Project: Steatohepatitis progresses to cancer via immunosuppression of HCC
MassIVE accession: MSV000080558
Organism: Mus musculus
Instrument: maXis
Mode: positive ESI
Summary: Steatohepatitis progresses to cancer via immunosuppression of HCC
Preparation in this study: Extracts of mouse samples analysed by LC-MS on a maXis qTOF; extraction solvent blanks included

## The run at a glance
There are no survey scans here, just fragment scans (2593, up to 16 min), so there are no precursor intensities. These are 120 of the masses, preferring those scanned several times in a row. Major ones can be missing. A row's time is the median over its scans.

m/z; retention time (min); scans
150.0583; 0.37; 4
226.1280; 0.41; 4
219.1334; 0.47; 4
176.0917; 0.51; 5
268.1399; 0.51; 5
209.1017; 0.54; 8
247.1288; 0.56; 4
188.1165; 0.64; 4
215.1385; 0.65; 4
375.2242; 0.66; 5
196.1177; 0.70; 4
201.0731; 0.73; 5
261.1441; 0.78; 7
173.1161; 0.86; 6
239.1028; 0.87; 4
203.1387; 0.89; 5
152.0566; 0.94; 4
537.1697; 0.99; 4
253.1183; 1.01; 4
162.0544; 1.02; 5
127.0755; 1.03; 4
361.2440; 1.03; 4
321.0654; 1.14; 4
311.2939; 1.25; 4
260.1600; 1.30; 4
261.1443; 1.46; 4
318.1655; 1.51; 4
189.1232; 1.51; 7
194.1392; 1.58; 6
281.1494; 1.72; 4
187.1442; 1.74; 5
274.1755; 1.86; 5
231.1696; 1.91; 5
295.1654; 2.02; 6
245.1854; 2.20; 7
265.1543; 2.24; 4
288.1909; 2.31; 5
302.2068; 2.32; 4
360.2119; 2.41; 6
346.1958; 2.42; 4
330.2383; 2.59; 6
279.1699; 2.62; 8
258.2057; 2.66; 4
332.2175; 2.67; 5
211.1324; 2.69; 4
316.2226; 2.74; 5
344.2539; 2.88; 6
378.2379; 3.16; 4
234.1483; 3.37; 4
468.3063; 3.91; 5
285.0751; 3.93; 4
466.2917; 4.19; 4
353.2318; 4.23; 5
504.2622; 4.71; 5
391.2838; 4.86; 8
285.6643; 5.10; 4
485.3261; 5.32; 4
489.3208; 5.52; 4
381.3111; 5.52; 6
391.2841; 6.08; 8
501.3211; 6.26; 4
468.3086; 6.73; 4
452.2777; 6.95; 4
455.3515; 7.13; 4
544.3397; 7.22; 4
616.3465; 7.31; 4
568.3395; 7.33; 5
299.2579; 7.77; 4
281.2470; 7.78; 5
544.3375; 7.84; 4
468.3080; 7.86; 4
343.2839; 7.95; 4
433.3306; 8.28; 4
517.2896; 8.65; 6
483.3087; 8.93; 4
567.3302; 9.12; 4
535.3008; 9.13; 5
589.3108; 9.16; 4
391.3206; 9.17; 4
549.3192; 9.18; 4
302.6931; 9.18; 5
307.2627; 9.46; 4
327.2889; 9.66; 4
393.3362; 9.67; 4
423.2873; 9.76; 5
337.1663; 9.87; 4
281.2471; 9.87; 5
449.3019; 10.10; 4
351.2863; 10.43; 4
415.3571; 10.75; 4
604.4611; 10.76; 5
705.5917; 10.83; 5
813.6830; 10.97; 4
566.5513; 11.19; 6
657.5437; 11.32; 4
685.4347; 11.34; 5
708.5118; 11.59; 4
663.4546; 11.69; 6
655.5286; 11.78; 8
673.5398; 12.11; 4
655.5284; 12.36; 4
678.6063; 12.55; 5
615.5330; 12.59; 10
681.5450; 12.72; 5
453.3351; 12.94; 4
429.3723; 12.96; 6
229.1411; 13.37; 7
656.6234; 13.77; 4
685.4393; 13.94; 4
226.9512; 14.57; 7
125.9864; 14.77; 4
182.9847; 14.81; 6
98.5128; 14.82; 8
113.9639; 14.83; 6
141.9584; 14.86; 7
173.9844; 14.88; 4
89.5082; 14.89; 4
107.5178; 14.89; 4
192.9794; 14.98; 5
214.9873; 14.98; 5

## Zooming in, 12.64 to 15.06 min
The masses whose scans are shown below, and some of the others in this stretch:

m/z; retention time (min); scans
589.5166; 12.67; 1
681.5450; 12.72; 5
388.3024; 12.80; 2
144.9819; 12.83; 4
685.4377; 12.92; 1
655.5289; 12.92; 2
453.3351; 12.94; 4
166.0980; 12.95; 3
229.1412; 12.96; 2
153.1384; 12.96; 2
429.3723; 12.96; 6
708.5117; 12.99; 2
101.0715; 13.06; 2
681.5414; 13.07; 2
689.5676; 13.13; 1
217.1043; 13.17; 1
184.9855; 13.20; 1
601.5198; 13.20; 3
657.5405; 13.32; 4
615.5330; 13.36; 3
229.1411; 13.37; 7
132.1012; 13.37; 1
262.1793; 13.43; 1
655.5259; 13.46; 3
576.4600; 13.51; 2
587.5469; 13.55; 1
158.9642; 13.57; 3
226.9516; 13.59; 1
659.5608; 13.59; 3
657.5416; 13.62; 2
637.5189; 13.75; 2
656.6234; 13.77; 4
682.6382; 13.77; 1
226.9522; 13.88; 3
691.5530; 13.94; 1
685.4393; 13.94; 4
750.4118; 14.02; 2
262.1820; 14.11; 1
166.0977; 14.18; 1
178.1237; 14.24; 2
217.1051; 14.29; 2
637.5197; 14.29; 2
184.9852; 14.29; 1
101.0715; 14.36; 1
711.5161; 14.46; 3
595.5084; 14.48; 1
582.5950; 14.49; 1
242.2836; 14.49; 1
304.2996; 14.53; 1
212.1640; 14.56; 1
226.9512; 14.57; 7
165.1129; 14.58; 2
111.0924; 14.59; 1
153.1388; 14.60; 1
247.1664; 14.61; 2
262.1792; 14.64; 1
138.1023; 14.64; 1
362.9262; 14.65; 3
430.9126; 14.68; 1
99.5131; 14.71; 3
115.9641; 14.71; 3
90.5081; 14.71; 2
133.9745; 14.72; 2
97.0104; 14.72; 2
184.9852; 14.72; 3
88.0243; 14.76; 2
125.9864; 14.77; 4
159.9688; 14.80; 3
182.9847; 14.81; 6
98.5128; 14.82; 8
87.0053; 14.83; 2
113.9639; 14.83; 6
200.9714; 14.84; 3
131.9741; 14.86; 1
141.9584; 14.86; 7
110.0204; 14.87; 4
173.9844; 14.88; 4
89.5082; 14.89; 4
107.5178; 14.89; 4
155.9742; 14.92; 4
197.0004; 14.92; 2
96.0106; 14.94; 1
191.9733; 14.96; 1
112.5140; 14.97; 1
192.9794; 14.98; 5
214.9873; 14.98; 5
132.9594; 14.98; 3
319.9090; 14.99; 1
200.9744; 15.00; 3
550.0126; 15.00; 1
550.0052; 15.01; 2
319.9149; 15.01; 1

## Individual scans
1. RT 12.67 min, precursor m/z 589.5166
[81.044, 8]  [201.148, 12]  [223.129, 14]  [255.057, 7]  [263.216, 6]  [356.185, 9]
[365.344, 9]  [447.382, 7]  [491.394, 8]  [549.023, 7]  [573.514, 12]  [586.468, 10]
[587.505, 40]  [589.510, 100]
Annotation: Fragments with one fitting formula: 81.044 C4H5N2+.

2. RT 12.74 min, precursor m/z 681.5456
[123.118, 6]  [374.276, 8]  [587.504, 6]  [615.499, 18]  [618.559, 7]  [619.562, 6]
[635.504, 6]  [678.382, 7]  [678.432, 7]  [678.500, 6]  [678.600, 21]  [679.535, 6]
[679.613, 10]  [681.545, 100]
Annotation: Losses from the precursor: C2H6O to 635.504.

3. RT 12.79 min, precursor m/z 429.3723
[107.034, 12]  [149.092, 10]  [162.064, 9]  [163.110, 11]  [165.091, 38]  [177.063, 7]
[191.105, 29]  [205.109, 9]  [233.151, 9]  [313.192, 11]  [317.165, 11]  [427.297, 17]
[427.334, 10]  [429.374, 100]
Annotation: Tentative composition C29H49O2+.

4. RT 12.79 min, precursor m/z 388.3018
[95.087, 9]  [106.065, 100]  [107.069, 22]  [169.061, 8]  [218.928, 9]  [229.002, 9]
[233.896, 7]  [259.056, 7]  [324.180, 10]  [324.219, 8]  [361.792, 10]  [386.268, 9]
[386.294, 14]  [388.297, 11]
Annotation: Fragments with one fitting formula: 169.061 C7H9N2O3+, 106.065 C7H8N+.

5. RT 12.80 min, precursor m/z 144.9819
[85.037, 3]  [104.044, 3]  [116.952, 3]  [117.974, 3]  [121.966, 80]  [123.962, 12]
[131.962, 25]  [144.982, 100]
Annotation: Reads as inorganic or metal-containing ion. Estimated probability 0.80.

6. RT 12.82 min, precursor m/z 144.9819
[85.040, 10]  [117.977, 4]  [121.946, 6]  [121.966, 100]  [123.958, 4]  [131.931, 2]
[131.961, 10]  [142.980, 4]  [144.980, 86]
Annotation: Reads as inorganic or metal-containing ion. Estimated probability 0.80.

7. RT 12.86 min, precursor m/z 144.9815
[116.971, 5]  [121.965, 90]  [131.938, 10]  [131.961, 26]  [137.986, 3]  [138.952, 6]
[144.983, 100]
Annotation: Reads as inorganic or metal-containing ion. Estimated probability 0.80.

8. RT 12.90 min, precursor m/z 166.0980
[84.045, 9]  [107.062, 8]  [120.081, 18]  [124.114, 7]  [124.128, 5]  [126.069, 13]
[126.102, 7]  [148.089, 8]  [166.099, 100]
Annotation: Tentative composition C8H12N3O+. This scan alone may not settle the call.

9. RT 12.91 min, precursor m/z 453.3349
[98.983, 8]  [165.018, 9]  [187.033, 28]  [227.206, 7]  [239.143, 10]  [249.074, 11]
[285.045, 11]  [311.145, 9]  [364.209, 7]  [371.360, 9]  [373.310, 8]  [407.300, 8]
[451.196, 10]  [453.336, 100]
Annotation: Tentative composition C30H45O3+. This scan alone may not settle the call.

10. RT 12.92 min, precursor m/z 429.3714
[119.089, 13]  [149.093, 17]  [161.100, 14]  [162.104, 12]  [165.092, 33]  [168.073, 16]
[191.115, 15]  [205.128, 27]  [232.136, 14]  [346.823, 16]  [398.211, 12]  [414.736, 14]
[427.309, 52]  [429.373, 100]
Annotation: The ion is C29H49O2+. This scan alone may not settle the call. Some main peaks are unassigned, so the spectrum may be mixed.

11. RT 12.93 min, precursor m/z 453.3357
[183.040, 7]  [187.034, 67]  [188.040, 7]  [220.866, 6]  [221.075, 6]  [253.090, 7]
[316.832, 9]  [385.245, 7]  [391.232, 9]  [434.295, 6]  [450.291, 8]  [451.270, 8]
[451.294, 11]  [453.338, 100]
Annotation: Tentative composition C30H45O3+.

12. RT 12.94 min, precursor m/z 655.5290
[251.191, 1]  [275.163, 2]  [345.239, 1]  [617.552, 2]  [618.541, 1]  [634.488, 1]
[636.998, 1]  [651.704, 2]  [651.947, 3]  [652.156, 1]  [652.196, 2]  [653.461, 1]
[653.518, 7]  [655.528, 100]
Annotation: Tentative composition C42H71O5+. This scan alone may not settle the call.

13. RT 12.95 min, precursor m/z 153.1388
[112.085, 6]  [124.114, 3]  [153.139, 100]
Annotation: Tentative composition C9H17N2+. This scan alone may not settle the call.

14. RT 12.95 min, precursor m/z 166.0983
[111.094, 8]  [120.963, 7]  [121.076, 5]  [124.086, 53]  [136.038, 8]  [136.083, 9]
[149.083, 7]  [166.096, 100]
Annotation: Likely formula C8H11N3O ([M+H]+, ion C8H12N3O+). This scan alone may not settle the call. Estimated probability 0.75.
Annotated peaks: 166.096 precursor; 124.086 C6H10N3+ (C2H2O lost); 121.076 C7H9N2+ (CH3NO lost)

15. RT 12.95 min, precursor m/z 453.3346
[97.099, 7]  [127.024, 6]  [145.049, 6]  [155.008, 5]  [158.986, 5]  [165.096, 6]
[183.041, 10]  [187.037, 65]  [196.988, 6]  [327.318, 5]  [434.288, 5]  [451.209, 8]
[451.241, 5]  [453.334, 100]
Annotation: Tentative composition C30H45O3+. This scan alone may not settle the call.

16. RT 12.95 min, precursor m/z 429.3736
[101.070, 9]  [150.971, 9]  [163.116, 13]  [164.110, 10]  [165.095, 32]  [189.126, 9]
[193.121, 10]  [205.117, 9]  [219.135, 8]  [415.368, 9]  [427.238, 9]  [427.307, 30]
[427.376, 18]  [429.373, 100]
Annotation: The ion is C29H49O2+. This scan alone may not settle the call.

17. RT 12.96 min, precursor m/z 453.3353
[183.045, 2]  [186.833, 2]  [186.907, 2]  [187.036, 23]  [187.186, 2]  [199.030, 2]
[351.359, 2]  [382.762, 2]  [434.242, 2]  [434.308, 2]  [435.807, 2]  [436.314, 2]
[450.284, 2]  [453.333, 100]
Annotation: Tentative composition C30H45O3+. This scan alone may not settle the call.

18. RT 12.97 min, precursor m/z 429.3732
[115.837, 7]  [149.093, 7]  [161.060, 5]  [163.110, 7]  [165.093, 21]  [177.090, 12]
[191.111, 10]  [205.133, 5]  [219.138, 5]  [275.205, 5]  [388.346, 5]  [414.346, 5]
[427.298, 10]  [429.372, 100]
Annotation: The ion is C29H49O2+. This scan alone may not settle the call.

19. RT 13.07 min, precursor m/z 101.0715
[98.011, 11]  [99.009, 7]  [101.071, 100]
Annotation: Tentative composition C4H9N2O+.

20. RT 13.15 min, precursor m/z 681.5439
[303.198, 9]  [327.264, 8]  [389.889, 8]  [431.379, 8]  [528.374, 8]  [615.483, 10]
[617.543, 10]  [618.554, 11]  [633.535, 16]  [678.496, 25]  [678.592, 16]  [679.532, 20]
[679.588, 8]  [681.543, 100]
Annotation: No annotation.

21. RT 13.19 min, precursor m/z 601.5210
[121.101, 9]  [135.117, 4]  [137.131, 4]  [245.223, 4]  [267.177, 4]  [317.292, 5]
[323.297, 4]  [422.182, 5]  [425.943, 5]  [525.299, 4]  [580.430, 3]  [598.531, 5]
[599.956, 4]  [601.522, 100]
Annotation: Tentative composition C39H69O4+. This scan alone may not settle the call.

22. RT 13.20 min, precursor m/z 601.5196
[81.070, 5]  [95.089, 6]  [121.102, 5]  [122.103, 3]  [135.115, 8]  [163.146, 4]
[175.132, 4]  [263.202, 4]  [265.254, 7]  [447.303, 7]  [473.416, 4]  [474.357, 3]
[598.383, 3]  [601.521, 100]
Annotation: Tentative composition C39H69O4+.

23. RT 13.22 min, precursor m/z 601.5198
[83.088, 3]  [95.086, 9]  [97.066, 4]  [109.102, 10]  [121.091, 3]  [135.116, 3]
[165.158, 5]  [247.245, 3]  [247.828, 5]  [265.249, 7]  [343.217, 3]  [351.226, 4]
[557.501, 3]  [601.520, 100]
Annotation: Tentative composition C39H69O4+.

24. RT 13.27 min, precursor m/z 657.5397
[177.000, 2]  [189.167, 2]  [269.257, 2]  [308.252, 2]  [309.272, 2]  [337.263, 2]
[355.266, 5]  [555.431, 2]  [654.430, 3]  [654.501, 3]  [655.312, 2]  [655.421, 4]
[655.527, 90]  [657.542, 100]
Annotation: Tentative composition C40H74NaO5+. This scan alone may not settle the call.

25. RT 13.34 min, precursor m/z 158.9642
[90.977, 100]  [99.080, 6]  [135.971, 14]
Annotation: Reads as salt cluster ion. This scan alone may not settle the call. Estimated probability 0.95.

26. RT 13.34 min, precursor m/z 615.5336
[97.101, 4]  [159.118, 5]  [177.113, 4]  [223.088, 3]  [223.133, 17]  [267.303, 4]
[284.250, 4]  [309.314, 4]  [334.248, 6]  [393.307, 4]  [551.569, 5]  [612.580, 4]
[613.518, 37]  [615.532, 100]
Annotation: Tentative composition C40H71O4+. This scan alone may not settle the call.

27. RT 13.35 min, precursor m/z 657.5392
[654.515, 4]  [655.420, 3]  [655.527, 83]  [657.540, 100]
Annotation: Tentative composition C40H74NaO5+. This scan alone may not settle the call.

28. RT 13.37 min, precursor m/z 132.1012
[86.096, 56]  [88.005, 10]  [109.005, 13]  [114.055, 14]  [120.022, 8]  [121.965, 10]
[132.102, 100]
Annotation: Likely formula C6H13NO2 ([M+H]+, ion C6H14NO2+). Estimated probability 0.88. Class: Carboxylic acids and derivatives. This scan alone may not settle the call.
Annotated peaks: 132.102 precursor; 86.096 C5H12N+ (CH2O2 lost)
Structure candidates for C6H13NO2 [M+H]+, most likely first: Leucine, CC(C)CC(N)C(=O)O: 0.33; Isoleucine, CCC(C)C(N)C(=O)O: 0.11; something else: 0.56

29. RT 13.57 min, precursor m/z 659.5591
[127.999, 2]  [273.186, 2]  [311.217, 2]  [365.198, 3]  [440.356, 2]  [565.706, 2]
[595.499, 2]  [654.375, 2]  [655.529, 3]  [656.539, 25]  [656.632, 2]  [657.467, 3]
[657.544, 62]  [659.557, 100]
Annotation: Reads as inorganic or metal-containing ion. This scan alone may not settle the call. Estimated probability 0.73.

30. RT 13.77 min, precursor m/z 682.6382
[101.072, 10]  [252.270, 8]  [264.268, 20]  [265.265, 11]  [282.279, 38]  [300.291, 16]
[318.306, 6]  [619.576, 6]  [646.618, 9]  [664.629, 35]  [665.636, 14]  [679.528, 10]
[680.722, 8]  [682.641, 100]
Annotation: Losses from the precursor: H2O to 664.629, 2 H2O to 646.618.

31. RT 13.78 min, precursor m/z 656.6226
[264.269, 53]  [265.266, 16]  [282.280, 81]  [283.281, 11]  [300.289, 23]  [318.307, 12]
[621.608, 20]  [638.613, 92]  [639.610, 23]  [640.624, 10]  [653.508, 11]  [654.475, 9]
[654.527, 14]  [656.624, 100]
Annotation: Reads as inorganic or metal-containing ion. This scan alone may not settle the call. Estimated probability 0.78.

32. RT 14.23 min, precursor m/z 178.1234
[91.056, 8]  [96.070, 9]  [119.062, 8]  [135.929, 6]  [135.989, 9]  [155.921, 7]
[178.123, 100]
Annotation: Tentative composition C11H16NO+. This scan alone may not settle the call.

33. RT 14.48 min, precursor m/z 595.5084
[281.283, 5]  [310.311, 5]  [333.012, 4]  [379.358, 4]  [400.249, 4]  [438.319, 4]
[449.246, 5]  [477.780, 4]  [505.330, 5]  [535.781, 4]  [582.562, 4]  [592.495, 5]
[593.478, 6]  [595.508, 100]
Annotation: Tentative composition C40H67O3+. This ion alone may not settle the call.

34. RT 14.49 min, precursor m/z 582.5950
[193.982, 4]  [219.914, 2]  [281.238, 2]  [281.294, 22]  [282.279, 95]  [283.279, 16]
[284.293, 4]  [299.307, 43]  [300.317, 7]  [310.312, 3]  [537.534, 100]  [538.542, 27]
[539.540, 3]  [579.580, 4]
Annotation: [M+NH4]+ of C36H72N2O2; a weak lead is N-[2-(hexadecanoylamino)ethyl]octadecanamide, CCCCCCCCCCCCCCCCCC(=O)NCCNC(=O)CCCCCCCCCCCCCCC or something close to it. Estimated probability 0.69.
Annotated peaks: 537.534 C34H69N2O2+ (C2H7N lost); 299.307 C18H39N2O+; 282.279 C18H36NO+; 281.294 C18H37N2+

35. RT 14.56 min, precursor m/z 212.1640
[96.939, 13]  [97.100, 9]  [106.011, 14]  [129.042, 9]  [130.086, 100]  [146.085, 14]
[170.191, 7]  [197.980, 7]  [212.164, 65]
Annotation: The ion is C12H22NO2+. This scan alone may not settle the call. Estimated probability 0.97.
Annotated peaks: 212.164 precursor; 130.086 C6H12NO2+ (C6H10 lost)
Structure candidates for C12H21NO2 [M+H]+, most likely first: 1-cyclohexylpiperidine-2-carboxylic acid, O=C(O)C1CCCCN1C1CCCCC1: 0.22; 1-(cyclohexylamino)cyclopentane-1-carboxylic acid, O=C(O)C1(NC2CCCCC2)CCCC1: 0.18; cyclohexyl piperidine-2-carboxylate, O=C(OC1CCCCC1)C1CCCCN1: 0.04; something else: 0.56

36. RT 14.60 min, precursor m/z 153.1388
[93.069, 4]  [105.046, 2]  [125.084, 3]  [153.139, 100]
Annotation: Tentative composition C9H17N2+.

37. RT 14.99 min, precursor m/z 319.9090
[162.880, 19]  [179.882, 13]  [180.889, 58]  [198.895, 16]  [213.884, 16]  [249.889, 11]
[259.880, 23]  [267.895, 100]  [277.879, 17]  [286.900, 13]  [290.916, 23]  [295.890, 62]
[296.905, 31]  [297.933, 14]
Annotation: Reads as inorganic or metal-containing ion. Estimated probability 0.65.

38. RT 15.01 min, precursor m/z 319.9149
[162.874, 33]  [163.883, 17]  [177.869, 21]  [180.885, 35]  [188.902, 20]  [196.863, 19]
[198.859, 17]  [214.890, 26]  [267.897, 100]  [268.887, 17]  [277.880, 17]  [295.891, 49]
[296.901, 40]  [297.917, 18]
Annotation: Reads as inorganic or metal-containing ion. Estimated probability 0.65.

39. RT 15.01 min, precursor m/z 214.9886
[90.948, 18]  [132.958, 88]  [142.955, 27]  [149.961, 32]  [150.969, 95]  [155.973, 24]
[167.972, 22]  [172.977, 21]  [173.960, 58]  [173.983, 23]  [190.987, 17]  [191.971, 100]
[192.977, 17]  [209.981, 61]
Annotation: Reads as inorganic or metal-containing ion. Estimated probability 0.80.

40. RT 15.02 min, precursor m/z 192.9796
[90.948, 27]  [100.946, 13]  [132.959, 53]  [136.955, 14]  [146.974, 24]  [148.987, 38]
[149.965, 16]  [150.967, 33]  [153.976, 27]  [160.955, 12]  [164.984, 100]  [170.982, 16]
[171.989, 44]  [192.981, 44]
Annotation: Reads as inorganic or metal-containing ion. Estimated probability 0.65.

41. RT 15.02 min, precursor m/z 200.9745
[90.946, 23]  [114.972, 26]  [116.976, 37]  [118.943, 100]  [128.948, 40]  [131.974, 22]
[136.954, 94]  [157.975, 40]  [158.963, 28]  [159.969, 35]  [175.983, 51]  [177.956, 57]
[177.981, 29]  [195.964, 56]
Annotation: Reads as inorganic or metal-containing ion. Estimated probability 0.80.

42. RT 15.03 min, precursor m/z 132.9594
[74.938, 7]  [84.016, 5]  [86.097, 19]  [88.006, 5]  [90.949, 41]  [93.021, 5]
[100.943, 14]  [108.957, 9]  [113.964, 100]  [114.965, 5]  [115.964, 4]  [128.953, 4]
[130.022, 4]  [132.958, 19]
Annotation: Reads as inorganic or metal-containing ion. Estimated probability 0.80.

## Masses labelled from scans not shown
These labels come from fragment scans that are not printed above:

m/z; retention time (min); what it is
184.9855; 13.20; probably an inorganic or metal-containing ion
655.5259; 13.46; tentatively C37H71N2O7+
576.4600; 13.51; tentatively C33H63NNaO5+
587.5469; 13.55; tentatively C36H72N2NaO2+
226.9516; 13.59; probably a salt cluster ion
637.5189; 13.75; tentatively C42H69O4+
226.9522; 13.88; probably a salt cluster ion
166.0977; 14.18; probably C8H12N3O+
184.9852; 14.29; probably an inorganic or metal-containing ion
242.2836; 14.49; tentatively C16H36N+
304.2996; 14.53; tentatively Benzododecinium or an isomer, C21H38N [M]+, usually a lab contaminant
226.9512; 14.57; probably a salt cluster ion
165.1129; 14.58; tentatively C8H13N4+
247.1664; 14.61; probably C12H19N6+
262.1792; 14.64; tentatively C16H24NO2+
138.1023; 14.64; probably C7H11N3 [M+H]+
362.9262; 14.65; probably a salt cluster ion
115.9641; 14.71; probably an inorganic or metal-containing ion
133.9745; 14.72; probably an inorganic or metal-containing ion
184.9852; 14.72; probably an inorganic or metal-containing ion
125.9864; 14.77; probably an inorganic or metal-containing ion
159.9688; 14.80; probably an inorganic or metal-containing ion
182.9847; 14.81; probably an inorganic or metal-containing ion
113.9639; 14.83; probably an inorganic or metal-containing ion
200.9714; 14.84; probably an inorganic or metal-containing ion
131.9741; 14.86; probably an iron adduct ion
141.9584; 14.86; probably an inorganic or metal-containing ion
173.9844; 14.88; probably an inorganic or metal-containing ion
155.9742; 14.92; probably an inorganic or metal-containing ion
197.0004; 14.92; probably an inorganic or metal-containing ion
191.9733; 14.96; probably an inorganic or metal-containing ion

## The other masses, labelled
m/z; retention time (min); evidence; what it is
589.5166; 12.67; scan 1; no label
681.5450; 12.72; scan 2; no label
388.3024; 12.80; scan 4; no label
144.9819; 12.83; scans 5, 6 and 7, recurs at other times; probably an inorganic or metal-containing ion (perhaps background, or a peak's tail)
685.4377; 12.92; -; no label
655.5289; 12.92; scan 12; tentatively C42H71O5+
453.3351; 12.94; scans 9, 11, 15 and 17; tentatively C30H45O3+
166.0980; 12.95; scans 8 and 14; probably C8H11N3O [M+H]+
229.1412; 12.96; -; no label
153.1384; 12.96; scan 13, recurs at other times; tentatively C9H17N2+ (perhaps background, or a peak's tail)
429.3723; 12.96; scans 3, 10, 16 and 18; tentatively C29H49O2+
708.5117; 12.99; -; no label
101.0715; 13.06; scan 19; tentatively C4H9N2O+
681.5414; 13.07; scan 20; no label
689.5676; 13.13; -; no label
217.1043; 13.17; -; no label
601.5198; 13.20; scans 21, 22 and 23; tentatively C39H69O4+
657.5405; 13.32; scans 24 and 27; tentatively C40H74NaO5+
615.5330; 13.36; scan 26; tentatively C40H71O4+
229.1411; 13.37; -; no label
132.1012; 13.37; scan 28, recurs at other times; probably C6H13NO2 [M+H]+ (perhaps background, or a peak's tail)
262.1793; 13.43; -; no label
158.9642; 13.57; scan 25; probably a salt cluster ion
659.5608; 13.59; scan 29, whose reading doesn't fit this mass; no label
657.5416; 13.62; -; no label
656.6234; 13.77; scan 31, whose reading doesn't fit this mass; no label
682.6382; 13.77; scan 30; no label
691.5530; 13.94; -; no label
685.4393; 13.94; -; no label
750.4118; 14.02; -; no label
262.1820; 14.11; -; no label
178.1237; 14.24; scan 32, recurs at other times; tentatively C11H16NO+ (perhaps background, or a peak's tail)
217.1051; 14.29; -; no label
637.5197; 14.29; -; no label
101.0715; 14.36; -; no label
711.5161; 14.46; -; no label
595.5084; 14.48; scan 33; tentatively C40H67O3+
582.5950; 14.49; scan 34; tentatively N-[2-(hexadecanoylamino)ethyl]octadecanamide or an isomer, C36H72N2O2 [M+NH4]+, usually a lab contaminant
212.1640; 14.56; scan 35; probably C12H22NO2+
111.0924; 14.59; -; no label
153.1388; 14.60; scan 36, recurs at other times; tentatively C9H17N2+ (perhaps background, or a peak's tail)
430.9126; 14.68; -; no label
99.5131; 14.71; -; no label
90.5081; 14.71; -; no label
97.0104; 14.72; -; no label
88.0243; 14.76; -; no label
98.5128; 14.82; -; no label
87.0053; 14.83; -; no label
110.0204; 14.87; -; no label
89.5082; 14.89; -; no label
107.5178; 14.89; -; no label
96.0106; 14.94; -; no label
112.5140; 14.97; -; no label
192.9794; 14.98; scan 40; probably an inorganic or metal-containing ion
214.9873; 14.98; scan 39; probably an inorganic or metal-containing ion
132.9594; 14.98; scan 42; probably an inorganic or metal-containing ion
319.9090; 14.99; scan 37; probably an inorganic or metal-containing ion
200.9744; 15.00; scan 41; probably an inorganic or metal-containing ion
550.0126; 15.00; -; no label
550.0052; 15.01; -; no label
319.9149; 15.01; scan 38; probably an inorganic or metal-containing ion